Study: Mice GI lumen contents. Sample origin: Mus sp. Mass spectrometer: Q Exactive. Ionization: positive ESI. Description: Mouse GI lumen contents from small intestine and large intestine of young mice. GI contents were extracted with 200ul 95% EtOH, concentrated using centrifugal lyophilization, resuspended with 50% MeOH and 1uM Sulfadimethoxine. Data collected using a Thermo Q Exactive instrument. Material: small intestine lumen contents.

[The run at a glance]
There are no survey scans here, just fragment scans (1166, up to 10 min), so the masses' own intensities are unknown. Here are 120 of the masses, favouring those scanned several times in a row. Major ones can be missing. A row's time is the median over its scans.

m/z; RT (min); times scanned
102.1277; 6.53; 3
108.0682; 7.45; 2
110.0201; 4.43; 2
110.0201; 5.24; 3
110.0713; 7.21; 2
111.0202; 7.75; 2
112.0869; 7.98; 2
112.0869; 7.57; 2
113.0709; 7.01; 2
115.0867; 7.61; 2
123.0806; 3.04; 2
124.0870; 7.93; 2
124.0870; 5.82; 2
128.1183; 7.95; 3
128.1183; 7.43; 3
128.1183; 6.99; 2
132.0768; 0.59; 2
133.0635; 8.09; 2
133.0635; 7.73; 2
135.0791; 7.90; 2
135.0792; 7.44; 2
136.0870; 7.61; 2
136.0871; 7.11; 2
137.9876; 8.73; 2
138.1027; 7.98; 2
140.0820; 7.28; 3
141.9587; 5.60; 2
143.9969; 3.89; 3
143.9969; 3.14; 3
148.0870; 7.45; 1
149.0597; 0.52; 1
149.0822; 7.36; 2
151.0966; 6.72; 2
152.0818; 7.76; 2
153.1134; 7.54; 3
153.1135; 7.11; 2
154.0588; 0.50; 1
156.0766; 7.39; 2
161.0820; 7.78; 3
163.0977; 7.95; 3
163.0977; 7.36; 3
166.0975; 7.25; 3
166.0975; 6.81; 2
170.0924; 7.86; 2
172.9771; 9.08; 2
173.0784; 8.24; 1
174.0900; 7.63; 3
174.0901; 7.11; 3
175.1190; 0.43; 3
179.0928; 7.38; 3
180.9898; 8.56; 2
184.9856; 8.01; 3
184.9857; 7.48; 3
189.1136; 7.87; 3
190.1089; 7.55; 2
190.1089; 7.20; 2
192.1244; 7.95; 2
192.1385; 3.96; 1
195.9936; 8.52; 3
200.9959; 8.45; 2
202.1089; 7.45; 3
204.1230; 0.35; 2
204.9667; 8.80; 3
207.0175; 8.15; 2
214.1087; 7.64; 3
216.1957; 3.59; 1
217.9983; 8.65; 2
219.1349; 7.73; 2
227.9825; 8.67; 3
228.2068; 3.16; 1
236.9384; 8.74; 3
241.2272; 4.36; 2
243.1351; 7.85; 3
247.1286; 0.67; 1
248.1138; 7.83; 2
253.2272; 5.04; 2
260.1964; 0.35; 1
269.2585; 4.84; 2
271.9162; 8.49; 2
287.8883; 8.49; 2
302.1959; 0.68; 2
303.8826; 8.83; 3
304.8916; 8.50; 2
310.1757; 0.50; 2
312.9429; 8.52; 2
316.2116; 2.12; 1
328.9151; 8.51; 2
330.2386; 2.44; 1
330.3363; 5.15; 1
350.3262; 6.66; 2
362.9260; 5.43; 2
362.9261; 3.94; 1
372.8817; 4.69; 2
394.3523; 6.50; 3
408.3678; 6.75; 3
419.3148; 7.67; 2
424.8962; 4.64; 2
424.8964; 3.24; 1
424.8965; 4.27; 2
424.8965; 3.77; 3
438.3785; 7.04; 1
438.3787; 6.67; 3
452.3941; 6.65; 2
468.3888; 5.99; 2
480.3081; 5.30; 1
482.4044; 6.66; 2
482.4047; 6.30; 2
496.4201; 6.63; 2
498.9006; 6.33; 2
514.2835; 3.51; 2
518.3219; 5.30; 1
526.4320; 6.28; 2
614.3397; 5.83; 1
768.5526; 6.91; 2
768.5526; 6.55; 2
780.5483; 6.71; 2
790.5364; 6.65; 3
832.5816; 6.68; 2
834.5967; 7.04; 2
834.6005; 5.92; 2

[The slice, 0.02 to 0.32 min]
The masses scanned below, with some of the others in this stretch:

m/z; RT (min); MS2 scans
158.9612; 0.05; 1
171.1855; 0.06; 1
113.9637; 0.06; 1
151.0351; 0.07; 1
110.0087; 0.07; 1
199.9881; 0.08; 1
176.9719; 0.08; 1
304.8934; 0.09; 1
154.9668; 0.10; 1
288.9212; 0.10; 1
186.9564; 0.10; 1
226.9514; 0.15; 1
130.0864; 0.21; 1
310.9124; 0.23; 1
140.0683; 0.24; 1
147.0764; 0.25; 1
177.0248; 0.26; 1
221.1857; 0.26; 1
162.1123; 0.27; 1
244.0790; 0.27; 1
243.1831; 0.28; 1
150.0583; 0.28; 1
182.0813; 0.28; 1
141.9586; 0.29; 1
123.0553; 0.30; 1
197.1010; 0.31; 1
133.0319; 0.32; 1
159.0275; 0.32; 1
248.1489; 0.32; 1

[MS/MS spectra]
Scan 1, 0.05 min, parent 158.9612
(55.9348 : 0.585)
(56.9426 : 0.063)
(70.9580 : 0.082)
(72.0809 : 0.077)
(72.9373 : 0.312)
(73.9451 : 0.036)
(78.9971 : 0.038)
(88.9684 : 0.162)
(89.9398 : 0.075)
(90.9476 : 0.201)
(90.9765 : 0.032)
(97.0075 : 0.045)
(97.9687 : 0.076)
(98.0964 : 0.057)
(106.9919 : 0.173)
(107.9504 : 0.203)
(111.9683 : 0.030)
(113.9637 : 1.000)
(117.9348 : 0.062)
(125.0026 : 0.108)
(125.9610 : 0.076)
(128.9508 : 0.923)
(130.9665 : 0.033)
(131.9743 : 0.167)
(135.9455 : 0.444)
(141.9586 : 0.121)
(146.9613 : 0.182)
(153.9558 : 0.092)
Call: Reads as inorganic or metal-containing ion.

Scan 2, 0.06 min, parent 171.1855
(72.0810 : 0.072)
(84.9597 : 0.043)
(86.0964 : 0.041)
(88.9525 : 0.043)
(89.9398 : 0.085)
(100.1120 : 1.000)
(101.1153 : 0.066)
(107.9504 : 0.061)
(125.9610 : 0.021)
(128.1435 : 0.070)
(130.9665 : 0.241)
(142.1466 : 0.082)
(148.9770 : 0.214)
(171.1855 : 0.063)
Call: C10H23N2+; most likely C10H22N2 as [M+H]+. No structure assigned. This scan alone may not settle the call.
Peak formulas, by exact mass:
72.0810 C4H10N+
86.0964 C5H12N+
100.1120 C6H14N+
128.1435 C8H18N+
171.1855 C10H23N2+ (precursor)
Possible structures for C10H22N2 [M+H]+ (probability):
N,N,N',N'-tetraethylethene-1,2-diamine, CCN(C=CN(CC)CC)CC, p=0.16
something else, p=0.84

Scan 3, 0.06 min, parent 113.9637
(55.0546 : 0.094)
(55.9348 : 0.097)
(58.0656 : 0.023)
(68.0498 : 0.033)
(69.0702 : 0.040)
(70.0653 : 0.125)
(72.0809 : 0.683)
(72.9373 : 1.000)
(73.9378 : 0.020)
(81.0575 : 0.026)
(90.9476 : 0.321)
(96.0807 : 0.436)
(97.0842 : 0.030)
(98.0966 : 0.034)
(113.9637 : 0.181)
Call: Probably not a sample metabolite as such: iron adduct ion, FeC2H4NO+. This scan alone may not settle the call.

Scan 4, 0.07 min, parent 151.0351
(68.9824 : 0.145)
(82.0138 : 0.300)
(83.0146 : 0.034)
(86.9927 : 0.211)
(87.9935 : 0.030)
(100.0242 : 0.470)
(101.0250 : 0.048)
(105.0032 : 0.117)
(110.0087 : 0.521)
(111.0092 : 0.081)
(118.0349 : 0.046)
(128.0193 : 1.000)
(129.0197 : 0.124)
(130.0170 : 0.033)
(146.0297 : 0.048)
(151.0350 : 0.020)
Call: Probably not a sample metabolite as such: magnesium adduct ion, MgC5H7N2O2+.

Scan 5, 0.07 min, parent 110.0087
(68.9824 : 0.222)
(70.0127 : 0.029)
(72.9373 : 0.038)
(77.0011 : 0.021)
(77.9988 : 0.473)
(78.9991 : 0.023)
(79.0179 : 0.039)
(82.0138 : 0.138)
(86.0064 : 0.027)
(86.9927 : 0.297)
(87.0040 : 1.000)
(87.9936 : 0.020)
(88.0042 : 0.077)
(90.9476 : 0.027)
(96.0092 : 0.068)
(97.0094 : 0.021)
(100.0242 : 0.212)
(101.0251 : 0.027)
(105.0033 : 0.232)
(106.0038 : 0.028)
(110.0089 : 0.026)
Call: Probably not a sample metabolite as such: magnesium adduct ion, MgC3H4NO2+.

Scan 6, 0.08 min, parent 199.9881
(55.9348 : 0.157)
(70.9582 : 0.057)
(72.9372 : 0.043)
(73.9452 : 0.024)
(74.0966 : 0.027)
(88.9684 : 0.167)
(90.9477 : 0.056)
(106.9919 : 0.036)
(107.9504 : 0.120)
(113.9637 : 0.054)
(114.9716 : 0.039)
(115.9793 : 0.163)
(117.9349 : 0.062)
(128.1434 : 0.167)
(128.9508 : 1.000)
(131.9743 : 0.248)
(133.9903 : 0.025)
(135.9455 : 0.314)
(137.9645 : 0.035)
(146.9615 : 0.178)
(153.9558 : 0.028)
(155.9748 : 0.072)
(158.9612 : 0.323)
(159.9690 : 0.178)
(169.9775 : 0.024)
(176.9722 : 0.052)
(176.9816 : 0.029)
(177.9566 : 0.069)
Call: Reads as inorganic or metal-containing ion.

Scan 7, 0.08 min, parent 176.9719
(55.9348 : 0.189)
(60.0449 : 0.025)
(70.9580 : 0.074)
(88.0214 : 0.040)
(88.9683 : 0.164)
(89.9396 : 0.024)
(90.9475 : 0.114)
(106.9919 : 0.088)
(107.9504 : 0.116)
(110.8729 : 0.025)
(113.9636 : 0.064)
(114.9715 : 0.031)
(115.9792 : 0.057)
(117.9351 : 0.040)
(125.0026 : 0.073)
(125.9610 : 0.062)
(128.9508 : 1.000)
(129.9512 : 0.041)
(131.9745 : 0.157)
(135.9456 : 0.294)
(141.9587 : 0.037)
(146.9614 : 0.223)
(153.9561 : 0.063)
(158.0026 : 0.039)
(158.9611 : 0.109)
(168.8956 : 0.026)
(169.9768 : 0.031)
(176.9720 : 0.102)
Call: Reads as inorganic or metal-containing ion.

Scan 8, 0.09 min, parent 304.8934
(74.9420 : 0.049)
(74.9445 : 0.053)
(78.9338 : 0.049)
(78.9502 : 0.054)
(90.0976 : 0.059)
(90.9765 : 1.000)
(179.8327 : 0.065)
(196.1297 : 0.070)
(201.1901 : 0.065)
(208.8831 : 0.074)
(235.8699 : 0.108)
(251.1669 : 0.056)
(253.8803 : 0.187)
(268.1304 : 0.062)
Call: Reads as inorganic or metal-containing ion.

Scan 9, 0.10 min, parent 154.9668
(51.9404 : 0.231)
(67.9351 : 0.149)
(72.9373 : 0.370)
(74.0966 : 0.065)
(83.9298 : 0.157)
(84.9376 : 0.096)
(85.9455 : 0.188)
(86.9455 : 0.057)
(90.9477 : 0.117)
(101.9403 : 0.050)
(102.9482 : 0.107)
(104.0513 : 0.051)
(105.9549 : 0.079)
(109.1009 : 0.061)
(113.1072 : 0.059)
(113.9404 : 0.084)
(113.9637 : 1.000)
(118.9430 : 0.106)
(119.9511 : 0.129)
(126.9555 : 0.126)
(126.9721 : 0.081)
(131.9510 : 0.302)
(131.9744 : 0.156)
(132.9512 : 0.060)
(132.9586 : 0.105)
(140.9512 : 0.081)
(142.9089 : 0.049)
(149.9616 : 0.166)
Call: Reads as inorganic or metal-containing ion.

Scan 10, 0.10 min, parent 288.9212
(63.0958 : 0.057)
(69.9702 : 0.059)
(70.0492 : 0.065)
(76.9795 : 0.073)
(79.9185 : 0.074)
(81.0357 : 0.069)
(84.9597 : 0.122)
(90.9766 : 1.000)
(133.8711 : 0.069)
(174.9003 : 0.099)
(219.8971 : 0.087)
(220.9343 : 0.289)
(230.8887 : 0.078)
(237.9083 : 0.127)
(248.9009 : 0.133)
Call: Reads as inorganic or metal-containing ion.

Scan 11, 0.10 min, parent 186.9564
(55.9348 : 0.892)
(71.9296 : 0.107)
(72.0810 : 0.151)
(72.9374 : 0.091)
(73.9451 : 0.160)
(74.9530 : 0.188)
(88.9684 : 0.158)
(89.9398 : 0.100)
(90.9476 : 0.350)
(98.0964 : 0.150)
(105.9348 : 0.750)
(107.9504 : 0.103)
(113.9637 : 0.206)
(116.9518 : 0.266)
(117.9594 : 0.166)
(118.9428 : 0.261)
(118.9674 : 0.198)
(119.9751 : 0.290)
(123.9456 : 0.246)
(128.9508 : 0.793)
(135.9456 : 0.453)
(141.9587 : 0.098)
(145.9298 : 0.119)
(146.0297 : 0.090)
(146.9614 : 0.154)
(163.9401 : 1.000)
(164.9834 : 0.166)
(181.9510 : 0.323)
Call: Reads as inorganic or metal-containing ion.

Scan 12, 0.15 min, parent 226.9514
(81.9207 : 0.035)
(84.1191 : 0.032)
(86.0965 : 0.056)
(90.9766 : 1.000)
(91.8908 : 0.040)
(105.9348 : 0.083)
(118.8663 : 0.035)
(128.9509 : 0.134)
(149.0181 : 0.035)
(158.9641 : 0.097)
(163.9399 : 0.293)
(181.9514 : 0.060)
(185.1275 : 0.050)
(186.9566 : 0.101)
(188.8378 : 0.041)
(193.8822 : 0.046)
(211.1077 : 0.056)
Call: Reads as salt cluster ion.

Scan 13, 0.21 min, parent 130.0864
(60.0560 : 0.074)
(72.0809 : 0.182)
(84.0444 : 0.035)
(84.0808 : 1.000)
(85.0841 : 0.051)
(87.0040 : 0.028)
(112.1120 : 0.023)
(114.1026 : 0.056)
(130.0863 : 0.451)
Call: [M+H]+ of C6H11NO2; best candidate, uncertain: Pipecolic acid, O=C(O)C1CCCCN1. Likely class: Carboxylic acids and derivatives.
Peak formulas, by exact mass:
72.0809 C4H10N+
84.0808 C5H10N+
130.0863 C6H12NO2+ (precursor)
Possible structures for C6H11NO2 [M+H]+ (probability):
Pipecolic acid, O=C(O)C1CCCCN1, p=0.63
something else, p=0.37

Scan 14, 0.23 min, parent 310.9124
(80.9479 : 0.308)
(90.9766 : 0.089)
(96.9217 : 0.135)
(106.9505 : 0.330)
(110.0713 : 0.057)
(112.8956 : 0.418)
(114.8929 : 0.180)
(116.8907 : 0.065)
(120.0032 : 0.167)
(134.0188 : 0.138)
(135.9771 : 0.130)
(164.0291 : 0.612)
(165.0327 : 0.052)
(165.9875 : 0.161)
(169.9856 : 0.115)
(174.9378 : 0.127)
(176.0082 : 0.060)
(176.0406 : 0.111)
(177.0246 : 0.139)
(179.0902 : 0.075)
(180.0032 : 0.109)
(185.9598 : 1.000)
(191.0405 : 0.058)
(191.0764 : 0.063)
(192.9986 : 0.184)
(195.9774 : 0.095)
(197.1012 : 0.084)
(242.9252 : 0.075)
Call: Reads as inorganic or metal-containing ion.

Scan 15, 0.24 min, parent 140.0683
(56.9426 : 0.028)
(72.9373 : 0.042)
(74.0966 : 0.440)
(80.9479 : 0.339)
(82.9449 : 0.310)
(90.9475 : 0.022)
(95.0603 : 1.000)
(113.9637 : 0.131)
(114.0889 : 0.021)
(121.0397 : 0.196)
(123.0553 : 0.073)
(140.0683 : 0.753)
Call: Ion formula C5H11NNaO2+; adduct and structure open. Another ion of the same compound would help confirm this. Much of the strong signal is not assigned to this ion.

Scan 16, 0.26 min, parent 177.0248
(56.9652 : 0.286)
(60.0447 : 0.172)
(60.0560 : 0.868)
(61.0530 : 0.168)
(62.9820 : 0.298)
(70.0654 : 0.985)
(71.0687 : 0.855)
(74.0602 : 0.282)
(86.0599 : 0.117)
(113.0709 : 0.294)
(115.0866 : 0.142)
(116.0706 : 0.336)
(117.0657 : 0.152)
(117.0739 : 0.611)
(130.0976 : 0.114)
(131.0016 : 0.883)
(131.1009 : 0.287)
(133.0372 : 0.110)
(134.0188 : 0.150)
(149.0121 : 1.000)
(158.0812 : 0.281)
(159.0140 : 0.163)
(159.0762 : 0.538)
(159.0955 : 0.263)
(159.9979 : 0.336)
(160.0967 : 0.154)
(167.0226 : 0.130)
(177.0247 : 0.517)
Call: Mass differences fit NH3 to 159.9979, H2O to 159.0140, HNCO to 134.0188. Formula: undetermined. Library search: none.

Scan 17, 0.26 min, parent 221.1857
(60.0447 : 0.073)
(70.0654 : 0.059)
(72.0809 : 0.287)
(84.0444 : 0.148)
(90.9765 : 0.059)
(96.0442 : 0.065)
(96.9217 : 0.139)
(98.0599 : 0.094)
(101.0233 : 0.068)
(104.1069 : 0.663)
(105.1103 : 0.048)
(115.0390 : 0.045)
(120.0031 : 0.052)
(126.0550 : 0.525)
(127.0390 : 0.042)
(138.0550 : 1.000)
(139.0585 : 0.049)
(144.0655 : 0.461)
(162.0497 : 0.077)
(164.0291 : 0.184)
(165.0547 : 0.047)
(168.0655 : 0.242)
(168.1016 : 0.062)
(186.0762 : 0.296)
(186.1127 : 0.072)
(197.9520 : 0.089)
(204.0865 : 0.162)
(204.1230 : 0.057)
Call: Fragments with one fitting formula: 104.1069 C5H14NO+, 72.0809 C4H10N+, 60.0447 C2H6NO+. Possible markers: 104.1069 (choline). Formula: undetermined. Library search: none.

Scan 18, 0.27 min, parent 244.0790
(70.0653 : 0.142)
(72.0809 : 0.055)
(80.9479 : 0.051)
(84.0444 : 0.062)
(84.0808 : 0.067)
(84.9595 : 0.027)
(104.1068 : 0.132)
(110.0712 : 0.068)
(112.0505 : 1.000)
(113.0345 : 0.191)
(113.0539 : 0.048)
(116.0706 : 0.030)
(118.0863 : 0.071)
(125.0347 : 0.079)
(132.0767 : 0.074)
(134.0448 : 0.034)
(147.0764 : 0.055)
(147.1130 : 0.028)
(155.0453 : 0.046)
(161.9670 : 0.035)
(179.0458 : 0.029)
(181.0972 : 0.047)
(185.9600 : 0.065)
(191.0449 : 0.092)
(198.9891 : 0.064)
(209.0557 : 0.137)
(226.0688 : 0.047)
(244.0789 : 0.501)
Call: Ion formula probably C8H15NNaO6+. This scan alone may not settle the call.

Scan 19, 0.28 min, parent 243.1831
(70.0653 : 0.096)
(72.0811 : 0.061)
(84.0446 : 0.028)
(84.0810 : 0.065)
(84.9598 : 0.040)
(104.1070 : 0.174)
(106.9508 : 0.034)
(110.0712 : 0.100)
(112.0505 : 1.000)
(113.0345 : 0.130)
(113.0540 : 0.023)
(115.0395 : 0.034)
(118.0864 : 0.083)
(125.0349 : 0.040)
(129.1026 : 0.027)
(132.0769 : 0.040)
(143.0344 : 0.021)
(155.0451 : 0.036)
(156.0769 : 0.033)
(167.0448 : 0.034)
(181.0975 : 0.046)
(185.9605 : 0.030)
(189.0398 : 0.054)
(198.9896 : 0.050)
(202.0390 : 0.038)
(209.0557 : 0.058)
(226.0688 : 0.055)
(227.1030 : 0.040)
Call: Fragments with one fitting formula: 118.0864 C5H12NO2+, 113.0345 C4H5N2O2+, 112.0505 C4H6N3O+, 110.0712 C5H8N3+, 104.1070 C5H14NO+, 84.0810 C5H10N+, 72.0811 C4H10N+, 70.0653 C4H8N+. Possible markers: 104.1070 (choline). Formula: undetermined. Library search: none.

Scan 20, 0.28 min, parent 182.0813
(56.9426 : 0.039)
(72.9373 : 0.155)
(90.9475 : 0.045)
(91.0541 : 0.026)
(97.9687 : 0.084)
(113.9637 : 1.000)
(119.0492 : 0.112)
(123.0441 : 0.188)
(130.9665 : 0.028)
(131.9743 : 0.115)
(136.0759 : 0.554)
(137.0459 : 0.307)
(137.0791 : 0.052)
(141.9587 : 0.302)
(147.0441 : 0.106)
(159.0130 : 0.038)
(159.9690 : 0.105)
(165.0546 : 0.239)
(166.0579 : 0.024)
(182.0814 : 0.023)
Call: Ion formula C9H12NO3+; adduct and structure open. Much of the strong signal is not assigned to this ion.

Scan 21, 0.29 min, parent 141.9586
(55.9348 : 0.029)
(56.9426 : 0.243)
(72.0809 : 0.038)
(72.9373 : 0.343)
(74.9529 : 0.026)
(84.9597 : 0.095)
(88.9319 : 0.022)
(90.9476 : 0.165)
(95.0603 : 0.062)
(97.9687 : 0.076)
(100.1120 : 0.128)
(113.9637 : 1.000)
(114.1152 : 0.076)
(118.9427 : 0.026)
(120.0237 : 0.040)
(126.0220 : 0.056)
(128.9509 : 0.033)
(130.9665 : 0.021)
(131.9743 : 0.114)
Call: Reads as inorganic or metal-containing ion.

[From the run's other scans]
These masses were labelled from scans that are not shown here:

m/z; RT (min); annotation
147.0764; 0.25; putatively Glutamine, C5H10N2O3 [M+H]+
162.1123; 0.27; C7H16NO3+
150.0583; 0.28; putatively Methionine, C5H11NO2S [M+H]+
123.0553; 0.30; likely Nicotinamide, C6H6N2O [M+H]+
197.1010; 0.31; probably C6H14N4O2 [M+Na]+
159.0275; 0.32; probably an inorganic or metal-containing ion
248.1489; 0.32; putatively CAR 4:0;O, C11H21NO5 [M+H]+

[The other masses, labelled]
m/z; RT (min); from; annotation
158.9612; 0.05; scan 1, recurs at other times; probably an inorganic or metal-containing ion (perhaps background, or a peak's tail)
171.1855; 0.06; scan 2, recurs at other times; probably C10H22N2 [M+H]+ (perhaps background, or a peak's tail)
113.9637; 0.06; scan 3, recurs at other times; probably an iron adduct ion (perhaps background, or a peak's tail)
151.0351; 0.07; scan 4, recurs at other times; probably a magnesium adduct ion (perhaps background, or a peak's tail)
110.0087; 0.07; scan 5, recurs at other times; probably a magnesium adduct ion (perhaps background, or a peak's tail)
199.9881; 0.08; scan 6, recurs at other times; probably an inorganic or metal-containing ion (perhaps background, or a peak's tail)
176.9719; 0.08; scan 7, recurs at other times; probably an inorganic or metal-containing ion (perhaps background, or a peak's tail)
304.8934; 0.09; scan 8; probably an inorganic or metal-containing ion
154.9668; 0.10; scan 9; probably an inorganic or metal-containing ion
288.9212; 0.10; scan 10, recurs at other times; probably an inorganic or metal-containing ion (perhaps background, or a peak's tail)
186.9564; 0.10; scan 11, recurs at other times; probably an inorganic or metal-containing ion (perhaps background, or a peak's tail)
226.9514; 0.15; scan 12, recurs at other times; probably a salt cluster ion (perhaps background, or a peak's tail)
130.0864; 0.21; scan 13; tentatively Pipecolic acid, C6H11NO2 [M+H]+
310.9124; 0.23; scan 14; probably an inorganic or metal-containing ion
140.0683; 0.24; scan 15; probably C5H11NNaO2+ (the spectrum may be mixed)
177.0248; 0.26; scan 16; unassigned
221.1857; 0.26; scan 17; unassigned
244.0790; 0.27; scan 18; tentatively C8H15NNaO6+
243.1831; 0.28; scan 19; unassigned
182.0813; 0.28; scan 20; probably C9H12NO3+ (the spectrum may be mixed)
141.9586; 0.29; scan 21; probably an inorganic or metal-containing ion
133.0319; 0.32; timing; probably [M+H-NH3]+ of the molecule that gives 150.0583 (putatively Methionine)

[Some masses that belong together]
- At 0.28 min, 2 masses probably come from one molecule, putatively Methionine (C5H11NO2S): 150.0583 [M+H]+ and 133.0319 [M+H-NH3]+.